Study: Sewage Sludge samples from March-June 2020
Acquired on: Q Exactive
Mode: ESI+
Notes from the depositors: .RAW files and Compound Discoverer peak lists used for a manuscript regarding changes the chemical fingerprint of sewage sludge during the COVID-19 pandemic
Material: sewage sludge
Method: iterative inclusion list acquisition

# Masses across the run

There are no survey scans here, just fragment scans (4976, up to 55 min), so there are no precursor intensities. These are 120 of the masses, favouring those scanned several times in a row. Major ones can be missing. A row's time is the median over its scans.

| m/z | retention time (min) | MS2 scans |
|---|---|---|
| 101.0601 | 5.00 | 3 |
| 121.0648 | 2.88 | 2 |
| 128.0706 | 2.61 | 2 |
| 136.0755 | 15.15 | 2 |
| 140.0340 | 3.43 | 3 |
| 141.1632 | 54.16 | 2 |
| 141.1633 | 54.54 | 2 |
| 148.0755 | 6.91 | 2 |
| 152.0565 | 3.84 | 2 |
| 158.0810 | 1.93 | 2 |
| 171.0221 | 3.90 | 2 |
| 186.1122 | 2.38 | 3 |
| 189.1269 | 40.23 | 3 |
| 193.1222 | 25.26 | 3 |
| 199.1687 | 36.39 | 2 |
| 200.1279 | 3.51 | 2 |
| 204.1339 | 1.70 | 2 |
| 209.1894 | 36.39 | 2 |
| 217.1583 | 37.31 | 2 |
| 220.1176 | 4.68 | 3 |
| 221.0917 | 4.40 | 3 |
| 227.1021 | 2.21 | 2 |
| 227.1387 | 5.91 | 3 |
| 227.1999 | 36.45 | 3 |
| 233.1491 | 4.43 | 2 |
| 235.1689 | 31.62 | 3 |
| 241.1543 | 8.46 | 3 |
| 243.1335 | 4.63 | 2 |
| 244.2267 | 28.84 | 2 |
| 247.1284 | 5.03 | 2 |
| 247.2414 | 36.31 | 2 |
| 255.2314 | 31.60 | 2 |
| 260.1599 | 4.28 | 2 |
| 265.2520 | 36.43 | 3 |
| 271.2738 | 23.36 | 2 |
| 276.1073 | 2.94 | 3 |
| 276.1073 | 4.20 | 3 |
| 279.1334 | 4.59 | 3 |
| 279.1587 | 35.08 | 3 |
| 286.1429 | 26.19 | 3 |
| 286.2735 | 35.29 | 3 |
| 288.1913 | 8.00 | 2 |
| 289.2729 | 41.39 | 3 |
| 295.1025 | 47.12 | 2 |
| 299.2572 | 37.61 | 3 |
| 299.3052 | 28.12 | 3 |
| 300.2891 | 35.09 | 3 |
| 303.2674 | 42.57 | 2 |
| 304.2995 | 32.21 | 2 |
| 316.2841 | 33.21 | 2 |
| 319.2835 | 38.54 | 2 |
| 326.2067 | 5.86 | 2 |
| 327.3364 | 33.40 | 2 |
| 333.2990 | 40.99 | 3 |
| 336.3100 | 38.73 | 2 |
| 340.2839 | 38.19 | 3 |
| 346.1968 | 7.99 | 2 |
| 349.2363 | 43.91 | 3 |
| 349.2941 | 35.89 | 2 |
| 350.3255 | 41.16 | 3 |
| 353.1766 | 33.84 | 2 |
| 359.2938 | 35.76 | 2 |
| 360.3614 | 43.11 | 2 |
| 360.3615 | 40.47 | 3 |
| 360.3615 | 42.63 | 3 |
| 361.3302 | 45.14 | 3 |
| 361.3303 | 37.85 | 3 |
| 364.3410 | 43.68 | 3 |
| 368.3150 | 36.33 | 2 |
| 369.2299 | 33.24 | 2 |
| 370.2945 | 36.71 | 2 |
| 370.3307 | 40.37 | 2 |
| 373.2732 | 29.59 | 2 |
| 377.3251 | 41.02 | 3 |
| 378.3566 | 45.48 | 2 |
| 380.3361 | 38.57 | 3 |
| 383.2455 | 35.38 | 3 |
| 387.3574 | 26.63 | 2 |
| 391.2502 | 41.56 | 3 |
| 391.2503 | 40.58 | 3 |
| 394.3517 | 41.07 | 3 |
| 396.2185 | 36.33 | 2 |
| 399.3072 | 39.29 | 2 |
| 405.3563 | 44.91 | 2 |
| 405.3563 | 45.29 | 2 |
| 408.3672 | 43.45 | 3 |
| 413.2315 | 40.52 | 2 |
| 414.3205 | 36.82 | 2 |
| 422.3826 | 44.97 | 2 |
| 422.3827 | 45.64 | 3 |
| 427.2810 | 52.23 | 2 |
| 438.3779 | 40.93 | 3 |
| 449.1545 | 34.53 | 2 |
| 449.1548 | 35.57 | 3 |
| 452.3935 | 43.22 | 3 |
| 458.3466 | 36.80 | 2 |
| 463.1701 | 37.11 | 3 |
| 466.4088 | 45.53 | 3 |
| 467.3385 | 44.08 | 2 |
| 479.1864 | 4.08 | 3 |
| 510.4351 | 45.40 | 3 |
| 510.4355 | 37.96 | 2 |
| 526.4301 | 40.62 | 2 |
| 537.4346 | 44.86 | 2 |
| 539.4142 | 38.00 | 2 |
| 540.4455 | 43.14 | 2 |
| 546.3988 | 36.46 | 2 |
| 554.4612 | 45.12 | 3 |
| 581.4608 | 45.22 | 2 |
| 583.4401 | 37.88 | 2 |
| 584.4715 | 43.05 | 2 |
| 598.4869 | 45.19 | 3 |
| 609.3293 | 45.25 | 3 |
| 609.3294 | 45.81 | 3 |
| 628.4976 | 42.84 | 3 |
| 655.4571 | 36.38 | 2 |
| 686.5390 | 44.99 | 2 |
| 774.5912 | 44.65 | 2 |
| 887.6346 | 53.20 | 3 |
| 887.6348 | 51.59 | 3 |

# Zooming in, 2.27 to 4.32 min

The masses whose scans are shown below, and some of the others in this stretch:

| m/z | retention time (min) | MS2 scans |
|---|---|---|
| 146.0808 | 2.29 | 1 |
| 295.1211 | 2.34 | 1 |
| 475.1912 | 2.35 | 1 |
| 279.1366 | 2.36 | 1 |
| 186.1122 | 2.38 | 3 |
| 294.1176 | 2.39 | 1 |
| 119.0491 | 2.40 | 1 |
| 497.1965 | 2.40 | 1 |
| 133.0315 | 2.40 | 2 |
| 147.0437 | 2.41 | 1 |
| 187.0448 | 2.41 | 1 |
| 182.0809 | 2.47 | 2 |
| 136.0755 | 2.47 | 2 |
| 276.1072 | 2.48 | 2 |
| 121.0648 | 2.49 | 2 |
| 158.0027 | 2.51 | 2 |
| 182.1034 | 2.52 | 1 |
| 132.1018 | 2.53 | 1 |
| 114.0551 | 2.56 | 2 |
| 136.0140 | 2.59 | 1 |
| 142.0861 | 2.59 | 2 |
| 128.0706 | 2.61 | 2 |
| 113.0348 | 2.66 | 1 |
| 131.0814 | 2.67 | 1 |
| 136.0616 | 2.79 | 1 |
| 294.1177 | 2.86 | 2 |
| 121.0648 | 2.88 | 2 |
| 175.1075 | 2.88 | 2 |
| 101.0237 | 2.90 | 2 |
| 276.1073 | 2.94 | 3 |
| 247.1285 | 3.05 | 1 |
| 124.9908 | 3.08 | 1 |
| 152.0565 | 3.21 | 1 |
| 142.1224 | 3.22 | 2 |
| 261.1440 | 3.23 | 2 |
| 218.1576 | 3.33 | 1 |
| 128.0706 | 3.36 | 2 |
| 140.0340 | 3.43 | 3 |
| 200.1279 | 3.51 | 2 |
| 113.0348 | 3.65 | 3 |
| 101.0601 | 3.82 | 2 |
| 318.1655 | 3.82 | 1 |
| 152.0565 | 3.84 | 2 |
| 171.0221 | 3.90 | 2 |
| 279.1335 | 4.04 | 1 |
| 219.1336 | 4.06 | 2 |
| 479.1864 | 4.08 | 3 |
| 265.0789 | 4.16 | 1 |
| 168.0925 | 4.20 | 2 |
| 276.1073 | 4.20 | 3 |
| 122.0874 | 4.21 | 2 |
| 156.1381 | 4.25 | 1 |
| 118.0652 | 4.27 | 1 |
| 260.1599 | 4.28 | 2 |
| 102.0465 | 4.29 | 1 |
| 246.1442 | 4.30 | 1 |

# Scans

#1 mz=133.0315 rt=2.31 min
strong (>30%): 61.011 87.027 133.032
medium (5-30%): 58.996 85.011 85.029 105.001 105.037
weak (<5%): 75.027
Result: Ion C5H9O2S+, likely [M+H]+ of C5H8O2S; structure open. Confidence 0.93. Class: Lactones.
Fragment ions:
58.996 C2H3S+ (loss of C3H6O2)
61.011 C2H5S+ (loss of C3H4O2)
75.027 C3H7S+ (loss of C2H2O2)
85.011 C4H5S+ (loss of CH4O2)
85.029 C4H5O2+ (loss of CH4S)
87.027 C4H7S+ (loss of CH2O2)
105.001 C3H5O2S+ (loss of C2H4)
105.037 C4H9OS+ (loss of CO)
133.032 C5H9O2S+ (precursor)
Ranked candidates for C5H8O2S [M+H]+:
3-methylsulfanyloxolan-2-one, CSC1CCOC1=O: 0.42
something else: 0.58

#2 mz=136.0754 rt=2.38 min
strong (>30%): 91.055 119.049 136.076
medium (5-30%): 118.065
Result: The ion is C8H10NO+. May be an in-source fragment. Confidence 1.00.
Fragment ions:
91.055 C7H7+ (loss of CH3NO)
118.065 C8H8N+ (loss of H2O)
119.049 C8H7O+ (loss of NH3)
136.076 C8H10NO+ (precursor)

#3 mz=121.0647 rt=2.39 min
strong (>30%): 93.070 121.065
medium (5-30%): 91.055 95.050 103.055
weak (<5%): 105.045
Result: The ion is C8H9O+. Confidence 1.00.
Fragment ions:
91.055 C7H7+ (loss of CH2O)
93.070 C7H9+ (loss of CO)
95.050 C6H7O+ (loss of C2H2)
103.055 C8H7+ (loss of H2O)
121.065 C8H9O+ (precursor)

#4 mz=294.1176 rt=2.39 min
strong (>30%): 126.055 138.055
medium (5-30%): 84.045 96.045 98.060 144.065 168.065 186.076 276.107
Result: [M+H]+ of N-Acetylmuramic Acid (C11H19NO8); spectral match. O1C(O)C(NC(C)=O)C(OC(C)C(=O)O)C(O)C1CO. Compound class: Organic oxygen compounds / Organooxygen compounds.
Fragment ions:
84.045 C4H6NO+
96.045 C5H6NO+
98.060 C5H8NO+
126.055 C6H8NO2+
138.055 C7H8NO2+
144.065 C6H10NO3+
168.065 C8H10NO3+
186.076 C8H12NO4+

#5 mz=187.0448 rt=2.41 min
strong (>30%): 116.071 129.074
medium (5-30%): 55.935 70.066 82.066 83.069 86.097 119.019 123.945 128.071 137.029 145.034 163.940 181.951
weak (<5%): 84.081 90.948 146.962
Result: Fragments with one fitting formula: 116.071 C5H10NO2+.

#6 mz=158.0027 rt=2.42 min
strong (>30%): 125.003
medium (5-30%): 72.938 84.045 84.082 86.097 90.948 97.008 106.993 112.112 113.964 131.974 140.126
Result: Not annotated.

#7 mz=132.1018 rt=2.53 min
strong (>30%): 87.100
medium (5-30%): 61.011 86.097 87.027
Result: The ion is C6H14NO2+. Some main peaks are unassigned, so the spectrum may be mixed.

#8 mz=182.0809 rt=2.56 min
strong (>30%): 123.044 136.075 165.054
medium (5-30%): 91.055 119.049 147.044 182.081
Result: Best structure, with high confidence: Tyrosine, NC(Cc1ccc(O)cc1)C(=O)O (C9H11NO3, [M+H]+). Confidence 0.91. Class: Carboxylic acids and derivatives.
Fragment ions:
91.055 C7H7+ benzyl/tropylium
119.049 C8H7O+ (loss of CH5NO2)
123.044 C7H7O2+ (loss of C2H5NO)
136.075 C8H10NO+ tyrosine immonium
147.044 C9H7O2+ (loss of H2O + NH3)
165.054 C9H9O3+ (loss of NH3)
182.081 C9H12NO3+ (precursor)
Ranked candidates for C9H11NO3 [M+H]+:
Tyrosine, NC(Cc1ccc(O)cc1)C(=O)O: 0.91
something else: 0.09

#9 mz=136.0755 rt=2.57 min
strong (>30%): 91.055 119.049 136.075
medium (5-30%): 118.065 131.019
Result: The ion is C8H10NO+. May be an in-source fragment. Confidence 1.00.
Fragment ions:
91.055 C7H7+ (loss of CH3NO)
118.065 C8H8N+ (loss of H2O)
119.049 C8H7O+ (loss of NH3)
136.075 C8H10NO+ (precursor)

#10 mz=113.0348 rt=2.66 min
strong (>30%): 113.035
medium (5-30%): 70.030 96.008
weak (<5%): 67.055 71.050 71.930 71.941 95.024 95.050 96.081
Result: Level 2: Uracil | C4H4N2O2 | [M+H]+ | O=c1cc[nH]c(=O)[nH]1. Compound class: Organoheterocyclic compounds / Diazines.
Fragment ions:
70.030 C3H4NO+ (loss of HNCO)
95.024 C4H3N2O+ (loss of H2O)
96.008 C4H2NO2+ (loss of NH3)
113.035 C4H5N2O2+ (precursor)

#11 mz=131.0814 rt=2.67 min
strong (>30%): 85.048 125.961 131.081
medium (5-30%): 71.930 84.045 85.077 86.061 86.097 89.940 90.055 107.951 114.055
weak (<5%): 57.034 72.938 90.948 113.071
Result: Tentative composition C5H11N2O2+. A better scan would help confirm this. Some main peaks are unassigned, so the spectrum may be mixed.

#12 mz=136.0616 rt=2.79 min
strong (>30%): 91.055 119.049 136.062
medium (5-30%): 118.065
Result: The ion is C5H6N5+. Some main peaks are unassigned, so the spectrum may be mixed.

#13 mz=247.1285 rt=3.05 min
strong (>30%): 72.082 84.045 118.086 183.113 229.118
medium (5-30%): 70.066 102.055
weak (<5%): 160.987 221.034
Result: [M+H]+ of C10H18N2O5; a weak lead is H-glu-val-oh, CC(C)C(NC(=O)C(N)CCC(=O)O)C(=O)O or something close to it. Confidence 0.65. Class: Carboxylic acids and derivatives.
Fragment ions:
70.066 C4H8N+
72.082 C4H10N+
84.045 C4H6NO+
102.055 C4H8NO2+
118.086 C5H12NO2+
183.113 C9H15N2O2+ (loss of CH2O2 + H2O)
229.118 C10H17N2O4+ (loss of H2O)

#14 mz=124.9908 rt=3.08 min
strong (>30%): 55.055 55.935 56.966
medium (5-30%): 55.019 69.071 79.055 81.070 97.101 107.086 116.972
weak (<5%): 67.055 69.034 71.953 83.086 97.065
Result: No confident match or formula.

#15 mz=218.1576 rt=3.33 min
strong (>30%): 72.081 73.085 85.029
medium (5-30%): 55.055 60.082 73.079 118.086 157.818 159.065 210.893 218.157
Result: Ion C10H21N2O3+, likely [M+H]+ of C10H20N2O3; structure open. Confidence 0.87. Class: Carboxylic acids and derivatives. The selected precursor is its M+1 isotope peak.

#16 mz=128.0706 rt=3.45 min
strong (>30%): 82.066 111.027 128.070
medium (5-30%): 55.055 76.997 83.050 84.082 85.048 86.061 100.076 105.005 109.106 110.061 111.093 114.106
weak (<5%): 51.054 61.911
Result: The ion is C6H10NO2+. A better scan would help confirm this. Confidence 0.96.
Fragment ions:
55.055 C4H7+ (loss of C2H3NO2)
82.066 C5H8N+ (loss of CH2O2)
83.050 C5H7O+ (loss of CH3NO)
84.082 C5H10N+ (loss of CO2)
86.061 C4H8NO+ (loss of C2H2O)
100.076 C5H10NO+ (loss of CO)
110.061 C6H8NO+ (loss of H2O)
128.070 C6H10NO2+ (precursor)

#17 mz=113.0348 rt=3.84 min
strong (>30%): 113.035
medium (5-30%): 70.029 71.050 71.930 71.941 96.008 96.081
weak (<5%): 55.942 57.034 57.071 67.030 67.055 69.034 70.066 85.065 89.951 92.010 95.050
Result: Likely Uracil, O=c1cc[nH]c(=O)[nH]1 (C4H4N2O2, [M+H]+).

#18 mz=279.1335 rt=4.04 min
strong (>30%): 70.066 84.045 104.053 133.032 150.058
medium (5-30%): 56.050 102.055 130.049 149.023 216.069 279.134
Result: [M+H]+ of C14H18N2O4; a weak lead is prolyltyrosine, O=C(O)C(Cc1ccc(O)cc1)NC(=O)C1CCCN1 or something close to it. Confidence 0.62.
Fragment ions:
56.050 C3H6N+
70.066 C4H8N+
84.045 C4H6NO+
102.055 C4H8NO2+
130.049 C5H8NO3+
149.023 C8H5O3+
279.134 C14H19N2O4+ (precursor)

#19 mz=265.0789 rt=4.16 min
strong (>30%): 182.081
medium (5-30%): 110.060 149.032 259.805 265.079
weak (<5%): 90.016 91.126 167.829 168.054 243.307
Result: Likely Thymidine, Cc1cn(C2CC(O)C(CO)O2)c(=O)[nH]c1=O (C10H14N2O5, [M+Na]+). Confidence 0.74. Class: Pyrimidine nucleosides. This ion alone may not settle the call.
Fragment ions:
110.060 C6H8NO+
149.032 C5H6N2NaO2+
182.081 C9H12NO3+ (loss of CH2NNaO2)
265.079 C10H14N2NaO5+ (precursor)

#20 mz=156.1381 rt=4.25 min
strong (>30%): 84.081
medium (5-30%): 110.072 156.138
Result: Ion C9H18NO+, likely [M+H]+ of C9H17NO; structure open. Confidence 0.86.
Fragment ions:
84.081 C5H10N+ (loss of C4H8O)
156.138 C9H18NO+ (precursor)

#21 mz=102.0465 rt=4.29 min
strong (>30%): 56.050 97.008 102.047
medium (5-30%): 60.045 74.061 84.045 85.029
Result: Not annotated.

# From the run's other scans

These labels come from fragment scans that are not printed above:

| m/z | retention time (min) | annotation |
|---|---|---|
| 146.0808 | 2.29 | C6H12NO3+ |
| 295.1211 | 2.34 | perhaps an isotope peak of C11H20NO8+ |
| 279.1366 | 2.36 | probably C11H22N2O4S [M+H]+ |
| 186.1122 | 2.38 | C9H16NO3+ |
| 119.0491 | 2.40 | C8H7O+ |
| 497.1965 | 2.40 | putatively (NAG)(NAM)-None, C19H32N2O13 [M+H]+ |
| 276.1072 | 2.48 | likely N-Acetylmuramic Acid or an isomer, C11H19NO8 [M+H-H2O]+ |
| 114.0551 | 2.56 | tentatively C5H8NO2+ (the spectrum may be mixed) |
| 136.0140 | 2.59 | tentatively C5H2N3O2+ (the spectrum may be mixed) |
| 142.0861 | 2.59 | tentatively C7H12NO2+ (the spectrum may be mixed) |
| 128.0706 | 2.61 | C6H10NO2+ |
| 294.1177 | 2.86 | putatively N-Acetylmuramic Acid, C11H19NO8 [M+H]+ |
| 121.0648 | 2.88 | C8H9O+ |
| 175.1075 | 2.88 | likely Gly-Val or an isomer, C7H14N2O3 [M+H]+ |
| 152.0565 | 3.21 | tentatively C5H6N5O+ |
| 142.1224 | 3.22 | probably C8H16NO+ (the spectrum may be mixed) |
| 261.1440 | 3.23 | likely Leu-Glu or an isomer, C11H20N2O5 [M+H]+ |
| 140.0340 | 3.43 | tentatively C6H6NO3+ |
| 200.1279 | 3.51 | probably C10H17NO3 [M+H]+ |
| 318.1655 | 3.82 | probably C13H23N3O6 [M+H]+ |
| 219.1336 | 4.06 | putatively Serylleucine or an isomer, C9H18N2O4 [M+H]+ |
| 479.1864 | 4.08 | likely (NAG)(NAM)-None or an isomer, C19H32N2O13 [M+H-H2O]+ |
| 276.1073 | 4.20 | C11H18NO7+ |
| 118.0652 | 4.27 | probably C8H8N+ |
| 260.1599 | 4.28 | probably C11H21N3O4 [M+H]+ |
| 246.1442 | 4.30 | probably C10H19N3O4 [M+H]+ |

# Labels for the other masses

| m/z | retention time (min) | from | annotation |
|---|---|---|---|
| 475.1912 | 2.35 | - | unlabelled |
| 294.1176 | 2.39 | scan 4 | putatively N-Acetylmuramic Acid, C11H19NO8 [M+H]+ |
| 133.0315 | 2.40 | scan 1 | probably C5H8O2S [M+H]+ |
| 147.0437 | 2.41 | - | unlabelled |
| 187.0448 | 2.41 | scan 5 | unlabelled |
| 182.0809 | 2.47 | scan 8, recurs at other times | Tyrosine, C9H11NO3 [M+H]+ (perhaps background, or a peak's tail) |
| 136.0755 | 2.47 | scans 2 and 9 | C8H10NO+ |
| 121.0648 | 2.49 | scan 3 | C8H9O+ |
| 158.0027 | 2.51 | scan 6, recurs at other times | unlabelled (perhaps background, or a peak's tail) |
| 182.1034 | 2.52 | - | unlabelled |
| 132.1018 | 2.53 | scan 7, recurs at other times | probably C6H14NO2+ (the spectrum may be mixed) (perhaps background, or a peak's tail) |
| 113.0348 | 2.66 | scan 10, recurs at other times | putatively Uracil, C4H4N2O2 [M+H]+ (perhaps background, or a peak's tail) |
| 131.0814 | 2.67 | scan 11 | tentatively C5H11N2O2+ (the spectrum may be mixed) |
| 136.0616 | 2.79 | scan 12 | probably C5H6N5+ (the spectrum may be mixed) |
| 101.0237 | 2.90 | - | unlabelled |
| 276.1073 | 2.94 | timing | probably [M+H-H2O]+ of the molecule that gives 294.1177 (putatively N-Acetylmuramic Acid) |
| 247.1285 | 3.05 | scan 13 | tentatively H-glu-val-oh or an isomer, C10H18N2O5 [M+H]+ |
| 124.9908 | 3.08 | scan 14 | unlabelled |
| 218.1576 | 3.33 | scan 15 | perhaps an isotope peak of C10H21N2O3+ |
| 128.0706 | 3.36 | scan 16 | probably C6H10NO2+ |
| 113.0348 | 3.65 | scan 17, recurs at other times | likely Uracil, C4H4N2O2 [M+H]+ (perhaps background, or a peak's tail) |
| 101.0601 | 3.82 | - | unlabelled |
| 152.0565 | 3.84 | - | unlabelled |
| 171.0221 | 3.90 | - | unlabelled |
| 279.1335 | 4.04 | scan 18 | tentatively prolyltyrosine or an isomer, C14H18N2O4 [M+H]+ |
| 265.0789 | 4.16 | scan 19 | likely Thymidine, C10H14N2O5 [M+Na]+ |
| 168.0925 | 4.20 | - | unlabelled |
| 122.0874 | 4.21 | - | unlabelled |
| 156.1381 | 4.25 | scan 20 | probably C9H17NO [M+H]+ |
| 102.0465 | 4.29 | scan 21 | unlabelled |

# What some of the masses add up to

- At 2.86 min, 2 masses probably come from one molecule, putatively N-Acetylmuramic Acid (C11H19NO8): 294.1177 [M+H]+ and 276.1073 [M+H-H2O]+.